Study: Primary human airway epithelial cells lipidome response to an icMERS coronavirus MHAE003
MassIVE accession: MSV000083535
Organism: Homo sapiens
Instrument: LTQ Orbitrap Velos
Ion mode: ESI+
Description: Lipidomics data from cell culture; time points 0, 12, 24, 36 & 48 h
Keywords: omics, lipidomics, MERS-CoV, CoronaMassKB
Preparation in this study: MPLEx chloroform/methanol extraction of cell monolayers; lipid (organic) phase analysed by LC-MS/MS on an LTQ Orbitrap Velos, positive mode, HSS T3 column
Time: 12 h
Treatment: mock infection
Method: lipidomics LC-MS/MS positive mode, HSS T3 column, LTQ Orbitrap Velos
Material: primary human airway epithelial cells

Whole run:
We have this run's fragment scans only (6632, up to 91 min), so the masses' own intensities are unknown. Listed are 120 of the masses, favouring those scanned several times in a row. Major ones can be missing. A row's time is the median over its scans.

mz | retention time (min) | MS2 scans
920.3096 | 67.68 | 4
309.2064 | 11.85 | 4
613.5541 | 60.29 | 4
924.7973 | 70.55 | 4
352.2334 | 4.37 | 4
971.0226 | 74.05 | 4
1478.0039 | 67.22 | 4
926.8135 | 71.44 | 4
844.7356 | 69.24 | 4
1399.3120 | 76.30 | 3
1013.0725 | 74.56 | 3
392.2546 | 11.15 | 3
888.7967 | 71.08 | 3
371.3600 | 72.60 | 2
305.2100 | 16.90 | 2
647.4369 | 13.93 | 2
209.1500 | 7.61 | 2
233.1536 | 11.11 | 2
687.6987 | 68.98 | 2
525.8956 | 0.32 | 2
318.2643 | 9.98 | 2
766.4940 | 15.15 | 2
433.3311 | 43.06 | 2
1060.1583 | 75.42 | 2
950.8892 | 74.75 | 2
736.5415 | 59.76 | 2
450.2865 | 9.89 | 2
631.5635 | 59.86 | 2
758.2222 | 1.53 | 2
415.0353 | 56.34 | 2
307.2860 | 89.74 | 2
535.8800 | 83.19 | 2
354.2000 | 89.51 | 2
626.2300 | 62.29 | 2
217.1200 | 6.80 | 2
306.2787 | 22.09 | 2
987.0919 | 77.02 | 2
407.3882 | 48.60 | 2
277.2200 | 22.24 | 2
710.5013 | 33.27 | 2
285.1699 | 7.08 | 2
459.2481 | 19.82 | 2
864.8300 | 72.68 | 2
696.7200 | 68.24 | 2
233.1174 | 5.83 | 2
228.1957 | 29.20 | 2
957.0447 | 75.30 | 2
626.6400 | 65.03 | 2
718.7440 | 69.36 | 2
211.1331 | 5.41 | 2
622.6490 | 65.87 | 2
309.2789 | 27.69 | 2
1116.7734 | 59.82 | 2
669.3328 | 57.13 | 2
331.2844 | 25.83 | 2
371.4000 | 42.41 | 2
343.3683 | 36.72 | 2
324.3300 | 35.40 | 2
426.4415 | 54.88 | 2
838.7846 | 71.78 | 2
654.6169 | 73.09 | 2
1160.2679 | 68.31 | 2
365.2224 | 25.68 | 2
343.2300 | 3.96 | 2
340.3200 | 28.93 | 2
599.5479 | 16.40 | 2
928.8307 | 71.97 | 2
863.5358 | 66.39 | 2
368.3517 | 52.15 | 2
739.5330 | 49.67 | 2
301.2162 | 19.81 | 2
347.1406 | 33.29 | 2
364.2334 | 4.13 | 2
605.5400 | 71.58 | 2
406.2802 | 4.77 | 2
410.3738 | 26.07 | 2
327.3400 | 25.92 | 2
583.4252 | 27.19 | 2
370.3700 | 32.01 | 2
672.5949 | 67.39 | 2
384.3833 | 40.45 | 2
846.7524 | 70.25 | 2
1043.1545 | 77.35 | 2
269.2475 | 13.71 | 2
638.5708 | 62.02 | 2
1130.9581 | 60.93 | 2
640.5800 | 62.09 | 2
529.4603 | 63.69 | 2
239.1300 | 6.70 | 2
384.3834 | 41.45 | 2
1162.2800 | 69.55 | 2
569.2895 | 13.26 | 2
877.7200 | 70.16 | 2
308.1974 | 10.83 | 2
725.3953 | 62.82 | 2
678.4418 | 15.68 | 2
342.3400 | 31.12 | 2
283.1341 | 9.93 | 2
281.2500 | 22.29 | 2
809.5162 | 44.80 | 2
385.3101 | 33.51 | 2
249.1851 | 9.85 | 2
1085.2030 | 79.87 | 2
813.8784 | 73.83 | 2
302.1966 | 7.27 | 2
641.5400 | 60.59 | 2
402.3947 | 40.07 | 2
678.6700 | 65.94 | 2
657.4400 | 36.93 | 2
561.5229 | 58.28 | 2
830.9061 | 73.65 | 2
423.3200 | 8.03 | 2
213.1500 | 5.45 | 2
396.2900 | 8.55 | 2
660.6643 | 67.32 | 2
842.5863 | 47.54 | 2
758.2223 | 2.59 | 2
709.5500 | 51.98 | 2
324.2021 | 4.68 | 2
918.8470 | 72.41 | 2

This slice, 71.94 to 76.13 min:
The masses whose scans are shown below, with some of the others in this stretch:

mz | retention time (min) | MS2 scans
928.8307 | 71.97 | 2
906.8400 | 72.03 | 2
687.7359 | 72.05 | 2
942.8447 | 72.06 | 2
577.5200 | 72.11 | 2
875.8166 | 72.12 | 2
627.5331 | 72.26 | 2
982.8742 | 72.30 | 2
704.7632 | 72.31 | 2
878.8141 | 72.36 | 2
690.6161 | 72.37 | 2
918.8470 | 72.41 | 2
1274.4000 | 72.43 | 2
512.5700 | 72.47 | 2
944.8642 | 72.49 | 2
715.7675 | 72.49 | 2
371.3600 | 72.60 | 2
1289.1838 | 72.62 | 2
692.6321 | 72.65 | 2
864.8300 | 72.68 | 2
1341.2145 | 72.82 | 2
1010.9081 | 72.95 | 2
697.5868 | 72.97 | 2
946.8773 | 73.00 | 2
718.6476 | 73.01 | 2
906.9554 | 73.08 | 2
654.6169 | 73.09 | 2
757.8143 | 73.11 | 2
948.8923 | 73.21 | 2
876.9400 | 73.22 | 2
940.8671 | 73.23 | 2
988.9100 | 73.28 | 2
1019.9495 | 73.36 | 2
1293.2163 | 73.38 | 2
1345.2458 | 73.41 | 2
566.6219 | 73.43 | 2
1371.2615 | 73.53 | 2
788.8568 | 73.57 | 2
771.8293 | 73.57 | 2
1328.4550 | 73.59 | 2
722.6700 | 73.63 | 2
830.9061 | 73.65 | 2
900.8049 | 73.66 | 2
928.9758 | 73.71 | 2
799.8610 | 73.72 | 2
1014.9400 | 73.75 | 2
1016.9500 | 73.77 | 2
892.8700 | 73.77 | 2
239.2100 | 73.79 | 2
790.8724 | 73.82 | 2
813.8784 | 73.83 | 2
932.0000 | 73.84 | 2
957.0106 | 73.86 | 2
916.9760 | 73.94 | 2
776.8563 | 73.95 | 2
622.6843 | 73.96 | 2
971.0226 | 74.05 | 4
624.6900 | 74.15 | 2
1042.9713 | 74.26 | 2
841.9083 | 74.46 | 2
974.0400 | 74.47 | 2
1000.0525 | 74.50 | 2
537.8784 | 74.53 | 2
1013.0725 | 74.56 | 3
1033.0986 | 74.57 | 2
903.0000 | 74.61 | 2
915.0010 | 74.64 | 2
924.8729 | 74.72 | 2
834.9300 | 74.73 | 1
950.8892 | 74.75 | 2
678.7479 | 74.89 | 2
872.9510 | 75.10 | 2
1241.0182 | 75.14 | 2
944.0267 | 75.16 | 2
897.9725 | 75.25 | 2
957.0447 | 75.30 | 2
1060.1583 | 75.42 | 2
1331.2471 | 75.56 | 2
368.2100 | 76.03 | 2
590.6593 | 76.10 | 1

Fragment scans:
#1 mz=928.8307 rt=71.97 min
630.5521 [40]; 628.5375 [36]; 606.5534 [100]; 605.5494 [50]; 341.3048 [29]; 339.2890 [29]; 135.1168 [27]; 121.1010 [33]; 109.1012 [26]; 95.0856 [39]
Level 3: TG 56:4 | C59H106O6 | [M+NH4]+. Sum composition; the individual chains are not resolved.

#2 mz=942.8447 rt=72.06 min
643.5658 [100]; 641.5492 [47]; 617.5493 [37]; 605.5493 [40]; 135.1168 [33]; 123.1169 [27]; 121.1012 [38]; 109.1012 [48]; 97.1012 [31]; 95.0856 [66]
triacylglycerol; TG 57:4; C60H108O6; [M+NH4]+.

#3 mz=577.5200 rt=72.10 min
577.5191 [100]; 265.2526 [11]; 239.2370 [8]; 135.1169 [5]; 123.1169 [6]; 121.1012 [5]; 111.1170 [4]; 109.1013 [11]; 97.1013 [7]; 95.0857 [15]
Assigned product ions: 265.2526 C18H33O+, 239.2370 C16H31O+, 109.1013 C8H13+, 95.0857 C7H11+. The ion is C37H69O4+. Confidence 1.00.

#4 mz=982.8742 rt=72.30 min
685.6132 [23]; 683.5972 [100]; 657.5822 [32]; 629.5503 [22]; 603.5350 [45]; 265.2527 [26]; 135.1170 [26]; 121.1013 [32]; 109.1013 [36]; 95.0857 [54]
Assigned product ions: 683.5972 C45H79O4+, 603.5350 C39H71O4+, 109.1013 C8H13+, 95.0857 C7H11+. Level 3: TG 60:5 | C63H112O6 | [M+NH4]+.

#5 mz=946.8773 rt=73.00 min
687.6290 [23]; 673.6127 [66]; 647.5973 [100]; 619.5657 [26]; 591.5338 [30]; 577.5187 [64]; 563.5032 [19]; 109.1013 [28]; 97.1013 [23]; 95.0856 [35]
triacylglycerol; TG 57:2; C60H112O6; [M+NH4]+.

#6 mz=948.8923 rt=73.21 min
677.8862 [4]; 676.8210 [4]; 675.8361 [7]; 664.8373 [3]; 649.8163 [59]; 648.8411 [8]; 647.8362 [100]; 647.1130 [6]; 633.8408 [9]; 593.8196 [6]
Best ion formula, uncertain: C60H118NO6+.

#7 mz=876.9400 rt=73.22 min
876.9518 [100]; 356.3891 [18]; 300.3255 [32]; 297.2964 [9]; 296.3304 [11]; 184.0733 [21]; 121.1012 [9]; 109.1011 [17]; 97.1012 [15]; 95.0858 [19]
By mass alone: 121.1012 C9H13+, 109.1011 C8H13+, 97.1012 C7H13+, 95.0858 C7H11+.

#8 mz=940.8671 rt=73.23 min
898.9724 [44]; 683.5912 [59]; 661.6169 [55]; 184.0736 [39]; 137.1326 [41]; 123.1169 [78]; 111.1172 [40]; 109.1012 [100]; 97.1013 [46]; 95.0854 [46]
By mass alone: 137.1326 C10H17+, 123.1169 C9H15+, 109.1012 C8H13+, 97.1013 C7H13+, 95.0854 C7H11+.

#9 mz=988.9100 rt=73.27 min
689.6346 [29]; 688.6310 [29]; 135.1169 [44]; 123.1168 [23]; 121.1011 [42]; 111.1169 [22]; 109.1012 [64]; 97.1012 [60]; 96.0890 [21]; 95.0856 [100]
By mass alone: 135.1169 C10H15+, 121.1011 C9H13+, 109.1012 C8H13+, 97.1012 C7H13+, 95.0856 C7H11+.

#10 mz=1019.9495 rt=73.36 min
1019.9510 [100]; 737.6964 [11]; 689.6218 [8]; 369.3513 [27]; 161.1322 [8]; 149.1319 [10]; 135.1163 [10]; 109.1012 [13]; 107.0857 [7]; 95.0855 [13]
Best ion formula, uncertain: C72H123O2+. Confidence 0.58.
Possible structures for C72H122O2 [M+H]+ (probability):
CC(C)CCCC(C)C1CCC2C3CC=C4CC(CCCCCCCCC=CCCCCCCCC(=O)OC5CCC6(C)C(=CCC7C6CCC6(C)C(C(C)CCCC(C)C)CCC76)C5)CCC4(C)C3CCC12C 0.31
something else 0.69

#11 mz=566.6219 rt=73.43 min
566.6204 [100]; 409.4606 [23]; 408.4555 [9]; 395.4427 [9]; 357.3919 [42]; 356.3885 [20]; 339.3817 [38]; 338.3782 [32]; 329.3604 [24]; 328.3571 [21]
Best ion formula, uncertain: C38H80NO+.

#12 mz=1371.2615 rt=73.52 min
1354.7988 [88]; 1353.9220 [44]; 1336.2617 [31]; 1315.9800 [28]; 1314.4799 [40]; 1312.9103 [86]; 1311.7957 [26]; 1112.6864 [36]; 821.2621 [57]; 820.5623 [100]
Best ion formula, uncertain: C94H164NO4+. This ion alone may not settle the call. Much of the strong signal is not assigned to this ion.

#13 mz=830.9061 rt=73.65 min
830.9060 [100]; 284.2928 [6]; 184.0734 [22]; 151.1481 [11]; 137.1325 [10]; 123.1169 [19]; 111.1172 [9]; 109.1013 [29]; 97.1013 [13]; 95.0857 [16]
By mass alone: 151.1481 C11H19+, 123.1169 C9H15+, 109.1013 C8H13+, 97.1013 C7H13+, 95.0857 C7H11+.

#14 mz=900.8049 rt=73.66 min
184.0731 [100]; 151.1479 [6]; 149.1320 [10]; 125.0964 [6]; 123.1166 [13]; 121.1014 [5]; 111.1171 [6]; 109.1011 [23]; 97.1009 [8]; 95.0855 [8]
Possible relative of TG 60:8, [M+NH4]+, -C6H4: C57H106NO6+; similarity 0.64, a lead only. By mass alone: 149.1320 C11H17+, 123.1166 C9H15+, 109.1011 C8H13+, 97.1009 C7H13+, 95.0855 C7H11+.

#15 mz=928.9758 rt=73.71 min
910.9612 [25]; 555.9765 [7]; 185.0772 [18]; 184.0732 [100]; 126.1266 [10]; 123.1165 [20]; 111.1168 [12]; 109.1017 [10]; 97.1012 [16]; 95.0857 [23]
By mass alone: 123.1165 C9H15+, 111.1168 C8H15+, 109.1017 C8H13+, 97.1012 C7H13+, 95.0857 C7H11+.

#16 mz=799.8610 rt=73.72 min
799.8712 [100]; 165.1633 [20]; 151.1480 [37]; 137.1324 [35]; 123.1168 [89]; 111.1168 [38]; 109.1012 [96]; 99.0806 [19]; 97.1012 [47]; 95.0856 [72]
By mass alone: 123.1168 C9H15+, 111.1168 C8H15+, 109.1012 C8H13+, 97.1012 C7H13+, 95.0856 C7H11+.

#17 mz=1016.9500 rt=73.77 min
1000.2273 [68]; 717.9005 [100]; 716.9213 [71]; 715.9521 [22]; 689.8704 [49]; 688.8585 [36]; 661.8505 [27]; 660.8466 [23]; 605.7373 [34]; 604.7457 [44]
Best ion formula, uncertain: C65H124NO6+. What was isolated is the M+2 isotope of that ion.

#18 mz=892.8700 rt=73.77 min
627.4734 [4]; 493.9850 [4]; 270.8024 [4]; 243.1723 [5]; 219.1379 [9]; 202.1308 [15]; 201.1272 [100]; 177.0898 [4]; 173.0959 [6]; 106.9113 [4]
Fragments: 219.1379 C14H19O2+, 201.1272 C14H17O+, 173.0959 C12H13O+. Best ion formula, uncertain: C57H114NO5+.

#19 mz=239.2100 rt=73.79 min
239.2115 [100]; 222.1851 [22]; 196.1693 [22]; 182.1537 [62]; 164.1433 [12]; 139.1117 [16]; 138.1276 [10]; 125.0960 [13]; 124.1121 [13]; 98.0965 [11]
Likely formula C14H26N2O ([M+H]+, ion C14H27N2O+). Confidence 0.71.

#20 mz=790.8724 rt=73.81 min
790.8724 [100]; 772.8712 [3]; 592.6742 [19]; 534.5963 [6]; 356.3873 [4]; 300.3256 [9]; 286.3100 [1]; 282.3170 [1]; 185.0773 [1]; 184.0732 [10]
Unassigned.

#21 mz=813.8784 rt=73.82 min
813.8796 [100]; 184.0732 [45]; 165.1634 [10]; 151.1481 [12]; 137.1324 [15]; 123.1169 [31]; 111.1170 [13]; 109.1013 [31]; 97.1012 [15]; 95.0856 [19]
By mass alone: 137.1324 C10H17+, 123.1169 C9H15+, 109.1013 C8H13+, 97.1012 C7H13+, 95.0856 C7H11+.

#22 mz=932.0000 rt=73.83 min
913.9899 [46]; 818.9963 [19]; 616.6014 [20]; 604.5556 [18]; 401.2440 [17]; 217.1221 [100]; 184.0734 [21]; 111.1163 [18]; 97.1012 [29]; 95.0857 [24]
Neutral losses: H2O to 913.9899. By mass alone: 111.1163 C8H15+, 97.1012 C7H13+, 95.0857 C7H11+.

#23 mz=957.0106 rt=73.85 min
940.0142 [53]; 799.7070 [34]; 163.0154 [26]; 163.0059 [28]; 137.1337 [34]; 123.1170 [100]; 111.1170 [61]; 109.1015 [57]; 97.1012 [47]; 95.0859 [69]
By mass alone: 123.1170 C9H15+, 111.1170 C8H15+, 109.1015 C8H13+, 97.1012 C7H13+, 95.0859 C7H11+.

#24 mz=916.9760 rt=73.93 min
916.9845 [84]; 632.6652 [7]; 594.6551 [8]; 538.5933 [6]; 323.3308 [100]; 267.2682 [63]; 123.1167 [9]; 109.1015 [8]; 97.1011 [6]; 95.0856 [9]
By mass alone: 123.1167 C9H15+, 109.1015 C8H13+, 97.1011 C7H13+, 95.0856 C7H11+.

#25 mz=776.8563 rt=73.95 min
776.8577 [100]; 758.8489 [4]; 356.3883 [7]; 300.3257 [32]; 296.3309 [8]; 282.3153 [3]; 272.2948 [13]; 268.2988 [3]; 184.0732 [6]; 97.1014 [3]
Neutral losses: H2O to 758.8489. By mass alone: 97.1014 C7H13+.

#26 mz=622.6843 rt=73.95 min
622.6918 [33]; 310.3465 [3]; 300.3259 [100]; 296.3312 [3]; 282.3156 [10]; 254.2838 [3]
Fragment formulas: 300.3259 C19H42NO+, 282.3156 C19H40N+. Best ion formula, uncertain: C42H88NO+. Confidence 0.67.

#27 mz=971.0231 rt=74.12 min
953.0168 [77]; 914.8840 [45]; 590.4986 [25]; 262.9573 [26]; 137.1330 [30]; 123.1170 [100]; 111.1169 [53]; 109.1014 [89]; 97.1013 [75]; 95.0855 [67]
Neutral losses: H2O to 953.0168. By mass alone: 123.1170 C9H15+, 111.1169 C8H15+, 109.1014 C8H13+, 97.1013 C7H13+, 95.0855 C7H11+.

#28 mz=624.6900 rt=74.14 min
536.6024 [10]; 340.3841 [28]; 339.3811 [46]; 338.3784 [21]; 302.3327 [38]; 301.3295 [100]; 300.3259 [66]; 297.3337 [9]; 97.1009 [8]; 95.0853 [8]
By mass alone: 97.1009 C7H13+, 95.0853 C7H11+.

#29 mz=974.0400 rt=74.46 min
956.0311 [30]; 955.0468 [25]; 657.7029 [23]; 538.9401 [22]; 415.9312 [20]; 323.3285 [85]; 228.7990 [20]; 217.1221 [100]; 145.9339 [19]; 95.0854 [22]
Neutral losses: H2O to 956.0311. By mass alone: 95.0854 C7H11+.

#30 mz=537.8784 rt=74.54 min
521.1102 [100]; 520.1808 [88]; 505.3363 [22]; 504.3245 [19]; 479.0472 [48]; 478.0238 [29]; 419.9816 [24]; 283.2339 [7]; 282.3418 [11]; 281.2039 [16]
Likely inorganic or metal-containing ion. This scan alone may not settle the call. Confidence 0.78.

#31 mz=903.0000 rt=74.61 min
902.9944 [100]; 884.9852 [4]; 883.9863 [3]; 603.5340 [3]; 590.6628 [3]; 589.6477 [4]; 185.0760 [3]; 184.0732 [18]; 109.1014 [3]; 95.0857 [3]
By mass alone: 109.1014 C8H13+, 95.0857 C7H11+.

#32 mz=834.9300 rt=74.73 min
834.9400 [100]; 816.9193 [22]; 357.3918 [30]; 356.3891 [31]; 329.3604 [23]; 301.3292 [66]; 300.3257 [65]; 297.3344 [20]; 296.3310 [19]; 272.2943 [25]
Neutral losses: H2O to 816.9193.

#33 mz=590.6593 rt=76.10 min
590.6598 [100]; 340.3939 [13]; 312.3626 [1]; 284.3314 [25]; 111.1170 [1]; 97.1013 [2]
Assigned ions: 340.3939 C23H50N+, 284.3314 C19H42N+, 97.1013 C7H13+. The ion is C41H84N+. Confidence 0.94.
Possible structures for C41H84N [M]+ (probability):
[(Z)-docos-13-enyl]-heptadecyl-dimethylazanium, CCCCCCCCC=CCCCCCCCCCCCC[N+](C)(C)CCCCCCCCCCCCCCCCC 0.20
something else 0.80

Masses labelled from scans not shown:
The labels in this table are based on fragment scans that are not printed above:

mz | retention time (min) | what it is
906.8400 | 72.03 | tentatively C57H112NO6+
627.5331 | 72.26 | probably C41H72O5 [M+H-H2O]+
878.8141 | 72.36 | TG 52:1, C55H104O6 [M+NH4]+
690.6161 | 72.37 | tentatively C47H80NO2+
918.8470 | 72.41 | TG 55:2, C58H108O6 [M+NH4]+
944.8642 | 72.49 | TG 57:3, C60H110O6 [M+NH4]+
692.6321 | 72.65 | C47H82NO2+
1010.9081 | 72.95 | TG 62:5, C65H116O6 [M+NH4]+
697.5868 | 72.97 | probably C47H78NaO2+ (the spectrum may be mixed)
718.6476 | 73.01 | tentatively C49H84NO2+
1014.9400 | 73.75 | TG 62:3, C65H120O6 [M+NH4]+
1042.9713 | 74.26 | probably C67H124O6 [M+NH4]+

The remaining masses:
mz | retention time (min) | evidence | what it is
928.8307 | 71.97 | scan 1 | TG 56:4, C59H106O6 [M+NH4]+
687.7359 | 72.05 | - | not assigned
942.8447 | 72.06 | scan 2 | TG 57:4, C60H108O6 [M+NH4]+
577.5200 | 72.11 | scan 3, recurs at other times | C37H69O4+ (perhaps background, or a peak's tail)
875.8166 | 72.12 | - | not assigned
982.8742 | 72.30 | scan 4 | TG 60:5, C63H112O6 [M+NH4]+
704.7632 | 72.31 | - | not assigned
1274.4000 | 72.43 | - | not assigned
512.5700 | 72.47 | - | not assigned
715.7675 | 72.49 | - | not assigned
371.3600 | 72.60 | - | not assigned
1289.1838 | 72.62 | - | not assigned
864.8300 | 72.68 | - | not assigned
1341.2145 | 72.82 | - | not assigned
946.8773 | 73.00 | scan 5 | TG 57:2, C60H112O6 [M+NH4]+
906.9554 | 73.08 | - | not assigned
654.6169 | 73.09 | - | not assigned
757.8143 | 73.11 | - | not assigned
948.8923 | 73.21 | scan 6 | tentatively C60H118NO6+
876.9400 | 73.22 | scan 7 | not assigned
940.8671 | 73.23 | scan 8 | not assigned
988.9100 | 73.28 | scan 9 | not assigned
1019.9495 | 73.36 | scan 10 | tentatively C72H123O2+
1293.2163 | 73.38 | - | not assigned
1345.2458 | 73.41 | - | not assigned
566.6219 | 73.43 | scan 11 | tentatively C38H80NO+
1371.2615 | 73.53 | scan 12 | tentatively C94H164NO4+ (the spectrum may be mixed)
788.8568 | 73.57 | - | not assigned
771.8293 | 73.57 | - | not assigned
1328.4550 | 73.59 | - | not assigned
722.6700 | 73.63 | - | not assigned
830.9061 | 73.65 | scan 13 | not assigned
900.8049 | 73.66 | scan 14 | not assigned
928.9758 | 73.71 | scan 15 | not assigned
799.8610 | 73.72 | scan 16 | not assigned
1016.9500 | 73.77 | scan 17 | perhaps an isotope peak of C65H124NO6+
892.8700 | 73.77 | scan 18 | tentatively C57H114NO5+
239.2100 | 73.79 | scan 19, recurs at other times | probably C14H26N2O [M+H]+ (perhaps background, or a peak's tail)
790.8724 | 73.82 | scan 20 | not assigned
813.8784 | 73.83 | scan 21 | not assigned
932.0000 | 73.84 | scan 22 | not assigned
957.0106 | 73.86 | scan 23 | not assigned
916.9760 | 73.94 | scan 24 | not assigned
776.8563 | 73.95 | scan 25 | not assigned
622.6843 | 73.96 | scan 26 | tentatively C42H88NO+
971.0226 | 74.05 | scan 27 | not assigned
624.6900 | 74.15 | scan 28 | not assigned
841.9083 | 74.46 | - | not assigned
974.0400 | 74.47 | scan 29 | not assigned
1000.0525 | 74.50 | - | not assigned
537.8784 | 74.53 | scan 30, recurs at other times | probably an inorganic or metal-containing ion (perhaps background, or a peak's tail)
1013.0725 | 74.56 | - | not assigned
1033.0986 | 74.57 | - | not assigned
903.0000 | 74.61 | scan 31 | not assigned
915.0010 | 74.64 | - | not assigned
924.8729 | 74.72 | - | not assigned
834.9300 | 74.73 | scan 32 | not assigned
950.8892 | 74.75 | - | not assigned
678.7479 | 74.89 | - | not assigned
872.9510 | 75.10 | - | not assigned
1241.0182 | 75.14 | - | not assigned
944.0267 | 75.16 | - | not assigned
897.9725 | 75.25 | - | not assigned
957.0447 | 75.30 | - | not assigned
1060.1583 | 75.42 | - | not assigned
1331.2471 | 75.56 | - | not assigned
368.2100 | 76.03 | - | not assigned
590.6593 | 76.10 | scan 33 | C41H84N+